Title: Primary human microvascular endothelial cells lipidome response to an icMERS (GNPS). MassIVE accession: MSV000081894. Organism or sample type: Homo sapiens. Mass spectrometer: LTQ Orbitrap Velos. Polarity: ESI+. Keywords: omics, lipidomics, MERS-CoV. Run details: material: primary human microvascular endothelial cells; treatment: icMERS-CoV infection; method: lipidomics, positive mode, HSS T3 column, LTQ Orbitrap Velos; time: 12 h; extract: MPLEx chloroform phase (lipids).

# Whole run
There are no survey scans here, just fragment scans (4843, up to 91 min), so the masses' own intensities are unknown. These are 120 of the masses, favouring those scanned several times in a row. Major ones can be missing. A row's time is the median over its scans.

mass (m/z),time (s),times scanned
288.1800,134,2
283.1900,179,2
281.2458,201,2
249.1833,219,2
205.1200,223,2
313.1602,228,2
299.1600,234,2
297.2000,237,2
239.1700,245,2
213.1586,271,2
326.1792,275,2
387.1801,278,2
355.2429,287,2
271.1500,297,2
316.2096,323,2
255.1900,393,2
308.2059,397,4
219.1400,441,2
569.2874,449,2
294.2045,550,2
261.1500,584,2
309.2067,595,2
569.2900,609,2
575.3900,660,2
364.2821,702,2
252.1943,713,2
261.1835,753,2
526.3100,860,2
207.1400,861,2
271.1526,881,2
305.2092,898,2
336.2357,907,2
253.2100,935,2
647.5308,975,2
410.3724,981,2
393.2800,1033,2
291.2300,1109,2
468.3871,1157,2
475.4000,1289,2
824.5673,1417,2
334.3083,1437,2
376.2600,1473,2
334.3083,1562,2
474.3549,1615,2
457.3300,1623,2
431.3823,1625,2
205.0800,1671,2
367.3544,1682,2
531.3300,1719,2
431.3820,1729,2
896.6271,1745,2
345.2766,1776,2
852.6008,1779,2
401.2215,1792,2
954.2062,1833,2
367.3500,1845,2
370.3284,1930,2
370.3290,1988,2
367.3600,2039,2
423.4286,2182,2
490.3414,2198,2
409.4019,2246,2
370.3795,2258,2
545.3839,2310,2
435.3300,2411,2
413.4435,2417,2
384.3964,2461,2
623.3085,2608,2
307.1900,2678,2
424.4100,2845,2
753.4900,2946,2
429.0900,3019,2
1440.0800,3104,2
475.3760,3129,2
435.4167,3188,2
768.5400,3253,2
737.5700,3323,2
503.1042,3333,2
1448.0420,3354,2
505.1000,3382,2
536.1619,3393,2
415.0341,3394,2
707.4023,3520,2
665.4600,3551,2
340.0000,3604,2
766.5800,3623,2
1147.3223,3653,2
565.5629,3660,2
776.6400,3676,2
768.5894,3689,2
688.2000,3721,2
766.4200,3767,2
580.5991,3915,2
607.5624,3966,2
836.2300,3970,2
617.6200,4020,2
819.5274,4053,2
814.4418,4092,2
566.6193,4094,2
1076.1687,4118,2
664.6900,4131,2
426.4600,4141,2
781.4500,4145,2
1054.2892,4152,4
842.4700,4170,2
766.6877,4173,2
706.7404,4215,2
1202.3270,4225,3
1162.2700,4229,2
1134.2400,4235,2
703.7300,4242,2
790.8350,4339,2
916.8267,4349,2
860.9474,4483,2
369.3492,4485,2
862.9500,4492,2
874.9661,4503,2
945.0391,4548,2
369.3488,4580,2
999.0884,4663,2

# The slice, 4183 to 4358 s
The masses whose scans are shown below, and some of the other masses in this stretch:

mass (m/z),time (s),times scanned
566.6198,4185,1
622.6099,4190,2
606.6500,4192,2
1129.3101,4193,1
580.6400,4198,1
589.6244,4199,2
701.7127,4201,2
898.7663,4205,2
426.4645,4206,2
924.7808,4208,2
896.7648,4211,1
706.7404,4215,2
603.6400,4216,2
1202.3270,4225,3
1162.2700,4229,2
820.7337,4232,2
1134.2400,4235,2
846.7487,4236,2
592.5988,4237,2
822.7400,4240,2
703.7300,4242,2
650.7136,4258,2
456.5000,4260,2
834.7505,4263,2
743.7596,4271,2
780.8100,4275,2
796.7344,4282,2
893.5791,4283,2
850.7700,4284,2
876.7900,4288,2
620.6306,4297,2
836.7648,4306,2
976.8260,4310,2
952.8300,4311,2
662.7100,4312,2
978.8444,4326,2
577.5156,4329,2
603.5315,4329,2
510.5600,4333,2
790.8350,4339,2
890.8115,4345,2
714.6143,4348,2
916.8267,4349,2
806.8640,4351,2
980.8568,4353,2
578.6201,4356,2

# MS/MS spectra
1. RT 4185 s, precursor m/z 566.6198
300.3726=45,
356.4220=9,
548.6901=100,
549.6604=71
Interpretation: Reads as inorganic or metal-containing ion.

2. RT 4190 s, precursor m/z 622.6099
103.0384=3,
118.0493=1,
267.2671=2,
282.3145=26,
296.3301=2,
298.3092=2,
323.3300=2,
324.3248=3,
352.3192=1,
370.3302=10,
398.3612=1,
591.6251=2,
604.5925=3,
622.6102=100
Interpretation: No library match. Formula: undetermined. By mass alone: 118.0493 C4H8NO3+, 103.0384 C4H7O3+.

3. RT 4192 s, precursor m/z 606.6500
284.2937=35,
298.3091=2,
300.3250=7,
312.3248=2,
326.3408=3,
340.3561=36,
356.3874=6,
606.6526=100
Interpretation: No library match. Formula: undetermined.

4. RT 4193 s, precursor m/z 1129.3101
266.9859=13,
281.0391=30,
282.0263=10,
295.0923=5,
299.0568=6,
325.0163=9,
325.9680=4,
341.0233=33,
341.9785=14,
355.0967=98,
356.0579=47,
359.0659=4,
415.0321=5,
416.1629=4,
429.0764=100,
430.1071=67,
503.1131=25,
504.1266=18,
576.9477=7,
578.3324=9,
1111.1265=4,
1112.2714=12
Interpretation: Reads as siloxane background ion. A better scan would help confirm this.

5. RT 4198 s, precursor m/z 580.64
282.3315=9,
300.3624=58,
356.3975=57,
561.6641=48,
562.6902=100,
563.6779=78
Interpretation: Reads as inorganic or metal-containing ion. A better scan would help confirm this.

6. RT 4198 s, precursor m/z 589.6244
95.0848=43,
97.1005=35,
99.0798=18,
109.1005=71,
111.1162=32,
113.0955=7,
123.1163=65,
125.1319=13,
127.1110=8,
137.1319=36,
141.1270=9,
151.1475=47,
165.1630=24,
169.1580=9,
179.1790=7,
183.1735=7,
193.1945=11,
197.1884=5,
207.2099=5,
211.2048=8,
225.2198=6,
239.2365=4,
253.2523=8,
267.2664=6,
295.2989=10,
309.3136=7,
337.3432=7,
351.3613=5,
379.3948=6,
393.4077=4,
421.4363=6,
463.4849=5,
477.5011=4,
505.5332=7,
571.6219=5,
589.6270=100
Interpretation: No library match. Formula: undetermined. By mass alone: 169.1580 C11H21O+, 165.1630 C12H21+, 151.1475 C11H19+, 141.1270 C9H17O+, 137.1319 C10H17+, 127.1110 C8H15O+, 125.1319 C9H17+, 123.1163 C9H15+, 113.0955 C7H13O+, 111.1162 C8H15+, 109.1005 C8H13+, 97.1005 C7H13+, 95.0848 C7H11+.

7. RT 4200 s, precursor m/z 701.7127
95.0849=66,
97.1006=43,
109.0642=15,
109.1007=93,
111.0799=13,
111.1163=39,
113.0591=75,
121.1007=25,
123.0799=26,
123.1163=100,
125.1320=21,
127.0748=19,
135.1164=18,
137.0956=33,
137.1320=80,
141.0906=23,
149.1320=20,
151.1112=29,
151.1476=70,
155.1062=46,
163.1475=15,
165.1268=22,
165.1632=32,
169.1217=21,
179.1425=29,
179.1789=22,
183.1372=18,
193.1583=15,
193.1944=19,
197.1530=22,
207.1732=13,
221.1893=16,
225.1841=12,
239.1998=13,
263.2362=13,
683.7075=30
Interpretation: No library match. Formula: undetermined. By mass alone: 169.1217 C10H17O2+, 165.1632 C12H21+, 165.1268 C11H17O+, 163.1475 C12H19+, 155.1062 C9H15O2+, 151.1476 C11H19+, 151.1112 C10H15O+, 149.1320 C11H17+, 141.0906 C8H13O2+, 137.1320 C10H17+, 137.0956 C9H13O+, 135.1164 C10H15+, 127.0748 C7H11O2+, 125.1320 C9H17+, 123.1163 C9H15+, 123.0799 C8H11O+, 121.1007 C9H13+, 113.0591 C6H9O2+, 111.1163 C8H15+, 111.0799 C7H11O+, 109.1007 C8H13+, 109.0642 C7H9O+, 97.1006 C7H13+, 95.0849 C7H11+.

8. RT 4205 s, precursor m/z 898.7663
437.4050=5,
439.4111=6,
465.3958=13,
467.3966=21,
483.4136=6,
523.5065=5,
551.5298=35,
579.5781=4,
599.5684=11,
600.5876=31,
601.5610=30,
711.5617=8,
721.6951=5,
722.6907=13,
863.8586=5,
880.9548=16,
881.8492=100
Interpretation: Tentative composition C57H102NO6+. The selected precursor is its M+2 isotope peak.

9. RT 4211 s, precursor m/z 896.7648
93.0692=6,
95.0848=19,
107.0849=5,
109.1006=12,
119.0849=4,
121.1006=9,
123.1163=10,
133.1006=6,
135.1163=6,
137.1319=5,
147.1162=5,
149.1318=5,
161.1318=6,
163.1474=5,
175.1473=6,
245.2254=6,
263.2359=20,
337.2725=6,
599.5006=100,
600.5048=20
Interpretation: Lipid: TG 54:6 (C57H98O6, [M+NH4]+). Only the total of carbons and double bonds is known.
Annotated peaks: 93.0692: C7H9+ | 95.0848: C7H11+ | 107.0849: C8H11+ | 109.1006: C8H13+ | 119.0849: C9H11+ | 121.1006: C9H13+ | 123.1163: C9H15+ | 133.1006: C10H13+ | 135.1163: C10H15+ | 137.1319: C10H17+ | 147.1162: C11H15+ | 149.1318: C11H17+ | 161.1318: C12H17+ | 163.1474: C12H19+ | 175.1473: C13H19+ | 245.2254: C18H29+ | 263.2359: C18H31O+ | 337.2725: C21H37O3+ | 599.5006: C39H67O4+

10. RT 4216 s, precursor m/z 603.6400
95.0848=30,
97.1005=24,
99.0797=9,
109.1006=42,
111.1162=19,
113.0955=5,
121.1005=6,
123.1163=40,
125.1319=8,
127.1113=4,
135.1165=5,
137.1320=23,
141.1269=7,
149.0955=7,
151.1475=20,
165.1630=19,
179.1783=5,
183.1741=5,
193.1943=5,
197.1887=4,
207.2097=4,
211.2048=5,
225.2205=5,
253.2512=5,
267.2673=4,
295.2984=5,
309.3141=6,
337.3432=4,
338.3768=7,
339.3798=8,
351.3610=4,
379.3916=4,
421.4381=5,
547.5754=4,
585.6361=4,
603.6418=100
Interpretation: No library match. Formula: undetermined. By mass alone: 165.1630 C12H21+, 151.1475 C11H19+, 149.0955 C10H13O+, 141.1269 C9H17O+, 137.1320 C10H17+, 135.1165 C10H15+, 127.1113 C8H15O+, 125.1319 C9H17+, 123.1163 C9H15+, 121.1005 C9H13+, 113.0955 C7H13O+, 111.1162 C8H15+, 109.1006 C8H13+, 97.1005 C7H13+, 95.0848 C7H11+.

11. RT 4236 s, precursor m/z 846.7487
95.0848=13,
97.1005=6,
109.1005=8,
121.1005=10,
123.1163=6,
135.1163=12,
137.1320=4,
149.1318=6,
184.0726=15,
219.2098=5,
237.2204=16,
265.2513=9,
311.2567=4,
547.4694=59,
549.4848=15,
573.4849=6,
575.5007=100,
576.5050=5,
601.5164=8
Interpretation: Lipid: TG 50:3 (C53H96O6, [M+NH4]+). Only the total of carbons and double bonds is known.
Annotated peaks: 95.0848: C7H11+ | 97.1005: C7H13+ | 109.1005: C8H13+ | 121.1005: C9H13+ | 123.1163: C9H15+ | 135.1163: C10H15+ | 137.1320: C10H17+ | 149.1318: C11H17+ | 219.2098: C16H27+ | 237.2204: C16H29O+ | 265.2513: C18H33O+ | 311.2567: C19H35O3+ | 547.4694: C35H63O4+ | 549.4848: C35H65O4+ | 573.4849: C37H65O4+ | 575.5007: C37H67O4+ | 601.5164: C39H69O4+

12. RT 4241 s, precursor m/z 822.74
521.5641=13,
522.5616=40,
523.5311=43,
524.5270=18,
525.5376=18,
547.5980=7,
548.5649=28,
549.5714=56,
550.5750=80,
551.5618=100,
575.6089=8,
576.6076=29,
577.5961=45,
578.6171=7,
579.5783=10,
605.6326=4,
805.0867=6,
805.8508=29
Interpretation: Tentative composition C51H98NO6+. The selected precursor is its M+2 isotope peak.

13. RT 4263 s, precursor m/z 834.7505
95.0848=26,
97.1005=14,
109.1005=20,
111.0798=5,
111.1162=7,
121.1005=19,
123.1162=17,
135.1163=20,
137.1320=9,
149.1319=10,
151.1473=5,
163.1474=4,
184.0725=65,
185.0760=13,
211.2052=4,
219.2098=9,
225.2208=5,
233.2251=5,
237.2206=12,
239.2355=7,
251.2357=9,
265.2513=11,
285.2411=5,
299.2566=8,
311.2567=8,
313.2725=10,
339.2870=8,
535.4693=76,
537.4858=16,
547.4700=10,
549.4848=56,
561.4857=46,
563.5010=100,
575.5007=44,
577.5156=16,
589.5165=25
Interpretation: [M+NH4]+ of TG 49:2, C52H96O6 (rule-based lipid annotation). Sum composition; the individual chains are not resolved.
Annotated peaks: 95.0848: C7H11+ | 97.1005: C7H13+ | 109.1005: C8H13+ | 111.0798: C7H11O+ | 111.1162: C8H15+ | 121.1005: C9H13+ | 123.1162: C9H15+ | 135.1163: C10H15+ | 137.1320: C10H17+ | 149.1319: C11H17+ | 151.1473: C11H19+ | 163.1474: C12H19+ | 211.2052: C14H27O+ | 219.2098: C16H27+ | 225.2208: C15H29O+ | 233.2251: C17H29+ | 237.2206: C16H29O+ | 239.2355: C16H31O+ | 251.2357: C17H31O+ | 265.2513: C18H33O+ | 285.2411: C17H33O3+ | 299.2566: C18H35O3+ | 311.2567: C19H35O3+ | 313.2725: C19H37O3+ | 339.2870: C21H39O3+ | 535.4693: C34H63O4+ | 537.4858: C34H65O4+ | 547.4700: C35H63O4+ | 549.4848: C35H65O4+ | 561.4857: C36H65O4+ | 563.5010: C36H67O4+ | 575.5007: C37H67O4+ | 577.5156: C37H69O4+ | 589.5165: C38H69O4+

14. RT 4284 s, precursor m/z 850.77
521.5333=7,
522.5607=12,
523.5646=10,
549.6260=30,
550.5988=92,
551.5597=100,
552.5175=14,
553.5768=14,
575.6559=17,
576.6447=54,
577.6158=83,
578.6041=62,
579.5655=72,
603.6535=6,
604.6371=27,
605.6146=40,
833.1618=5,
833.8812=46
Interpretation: Tentative composition C53H102NO6+. The selected precursor is its M+2 isotope peak.

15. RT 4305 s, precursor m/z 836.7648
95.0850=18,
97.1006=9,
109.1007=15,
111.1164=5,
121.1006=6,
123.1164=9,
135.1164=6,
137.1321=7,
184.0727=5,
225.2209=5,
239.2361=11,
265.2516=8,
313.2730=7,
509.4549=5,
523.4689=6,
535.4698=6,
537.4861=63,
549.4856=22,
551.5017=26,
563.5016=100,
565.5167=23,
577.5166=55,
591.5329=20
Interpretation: [M+NH4]+ of TG 49:1, C52H98O6 (rule-based lipid annotation).
Annotated peaks: 95.0850: C7H11+ | 97.1006: C7H13+ | 109.1007: C8H13+ | 111.1164: C8H15+ | 121.1006: C9H13+ | 123.1164: C9H15+ | 135.1164: C10H15+ | 137.1321: C10H17+ | 225.2209: C15H29O+ | 239.2361: C16H31O+ | 265.2516: C18H33O+ | 313.2730: C19H37O3+ | 509.4549: C32H61O4+ | 523.4689: C33H63O4+ | 535.4698: C34H63O4+ | 537.4861: C34H65O4+ | 549.4856: C35H65O4+ | 551.5017: C35H67O4+ | 563.5016: C36H67O4+ | 565.5167: C36H69O4+ | 577.5166: C37H69O4+ | 591.5329: C38H71O4+

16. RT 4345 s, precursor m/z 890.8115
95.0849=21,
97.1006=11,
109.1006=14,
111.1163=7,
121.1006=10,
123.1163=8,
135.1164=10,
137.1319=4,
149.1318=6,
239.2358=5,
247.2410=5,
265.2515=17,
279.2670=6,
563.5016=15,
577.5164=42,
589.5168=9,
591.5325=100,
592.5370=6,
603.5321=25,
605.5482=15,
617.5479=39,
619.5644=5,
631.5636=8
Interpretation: [M+NH4]+ of TG 53:2, C56H104O6 (rule-based lipid annotation).
Annotated peaks: 95.0849: C7H11+ | 97.1006: C7H13+ | 109.1006: C8H13+ | 111.1163: C8H15+ | 121.1006: C9H13+ | 123.1163: C9H15+ | 135.1164: C10H15+ | 137.1319: C10H17+ | 149.1318: C11H17+ | 239.2358: C16H31O+ | 247.2410: C18H31+ | 265.2515: C18H33O+ | 279.2670: C19H35O+ | 563.5016: C36H67O4+ | 577.5164: C37H69O4+ | 589.5168: C38H69O4+ | 591.5325: C38H71O4+ | 603.5321: C39H71O4+ | 605.5482: C39H73O4+ | 617.5479: C40H73O4+ | 619.5644: C40H75O4+ | 631.5636: C41H75O4+

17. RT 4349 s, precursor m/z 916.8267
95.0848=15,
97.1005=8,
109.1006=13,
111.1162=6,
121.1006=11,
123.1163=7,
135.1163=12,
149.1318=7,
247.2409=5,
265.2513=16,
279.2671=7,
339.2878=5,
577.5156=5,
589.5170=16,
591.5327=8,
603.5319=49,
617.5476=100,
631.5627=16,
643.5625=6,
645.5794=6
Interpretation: Level 3: TG 55:3 | C58H106O6 | [M+NH4]+.
Annotated peaks: 95.0848: C7H11+ | 97.1005: C7H13+ | 109.1006: C8H13+ | 111.1162: C8H15+ | 121.1006: C9H13+ | 123.1163: C9H15+ | 135.1163: C10H15+ | 149.1318: C11H17+ | 247.2409: C18H31+ | 265.2513: C18H33O+ | 279.2671: C19H35O+ | 339.2878: C21H39O3+ | 577.5156: C37H69O4+ | 589.5170: C38H69O4+ | 591.5327: C38H71O4+ | 603.5319: C39H71O4+ | 617.5476: C40H73O4+ | 631.5627: C41H75O4+ | 643.5625: C42H75O4+ | 645.5794: C42H77O4+

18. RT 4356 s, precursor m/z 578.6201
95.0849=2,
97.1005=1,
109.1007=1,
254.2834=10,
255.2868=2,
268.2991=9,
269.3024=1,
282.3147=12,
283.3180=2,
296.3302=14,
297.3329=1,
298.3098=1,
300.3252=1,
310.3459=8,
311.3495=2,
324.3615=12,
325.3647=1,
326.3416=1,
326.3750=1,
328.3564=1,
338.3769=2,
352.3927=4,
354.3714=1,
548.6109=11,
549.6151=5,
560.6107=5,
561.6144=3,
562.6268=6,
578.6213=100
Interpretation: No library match. Formula: undetermined. By mass alone: 109.1007 C8H13+, 97.1005 C7H13+, 95.0849 C7H11+.

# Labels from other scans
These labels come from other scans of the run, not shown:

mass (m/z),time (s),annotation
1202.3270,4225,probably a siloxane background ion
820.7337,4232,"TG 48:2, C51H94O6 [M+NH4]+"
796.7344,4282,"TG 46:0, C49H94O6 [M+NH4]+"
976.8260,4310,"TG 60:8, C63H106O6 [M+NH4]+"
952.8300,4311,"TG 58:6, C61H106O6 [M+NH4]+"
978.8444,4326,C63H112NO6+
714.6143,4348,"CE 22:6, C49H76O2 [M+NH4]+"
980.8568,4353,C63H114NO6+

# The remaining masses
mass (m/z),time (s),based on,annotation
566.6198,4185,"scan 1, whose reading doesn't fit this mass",unassigned
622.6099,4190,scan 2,unassigned
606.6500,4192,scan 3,unassigned
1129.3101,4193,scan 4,probably a siloxane background ion
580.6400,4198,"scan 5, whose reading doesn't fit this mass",unassigned
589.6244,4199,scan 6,unassigned
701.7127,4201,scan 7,unassigned
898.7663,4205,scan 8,perhaps an isotope peak of C57H102NO6+
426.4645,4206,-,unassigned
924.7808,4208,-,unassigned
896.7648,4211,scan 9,"TG 54:6, C57H98O6 [M+NH4]+"
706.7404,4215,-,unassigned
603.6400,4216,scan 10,unassigned
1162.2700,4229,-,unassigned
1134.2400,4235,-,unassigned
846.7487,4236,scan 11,"TG 50:3, C53H96O6 [M+NH4]+"
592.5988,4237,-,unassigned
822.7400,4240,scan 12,perhaps an isotope peak of C51H98NO6+
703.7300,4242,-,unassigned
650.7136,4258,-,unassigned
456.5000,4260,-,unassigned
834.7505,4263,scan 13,"TG 49:2, C52H96O6 [M+NH4]+"
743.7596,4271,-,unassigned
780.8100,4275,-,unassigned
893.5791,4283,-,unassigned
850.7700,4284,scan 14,perhaps an isotope peak of C53H102NO6+
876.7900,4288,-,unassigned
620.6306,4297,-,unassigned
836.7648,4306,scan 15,"TG 49:1, C52H98O6 [M+NH4]+"
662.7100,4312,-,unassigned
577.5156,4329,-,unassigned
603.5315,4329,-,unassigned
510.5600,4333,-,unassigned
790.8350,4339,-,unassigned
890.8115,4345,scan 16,"TG 53:2, C56H104O6 [M+NH4]+"
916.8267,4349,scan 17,"TG 55:3, C58H106O6 [M+NH4]+"
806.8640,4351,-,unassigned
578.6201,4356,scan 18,unassigned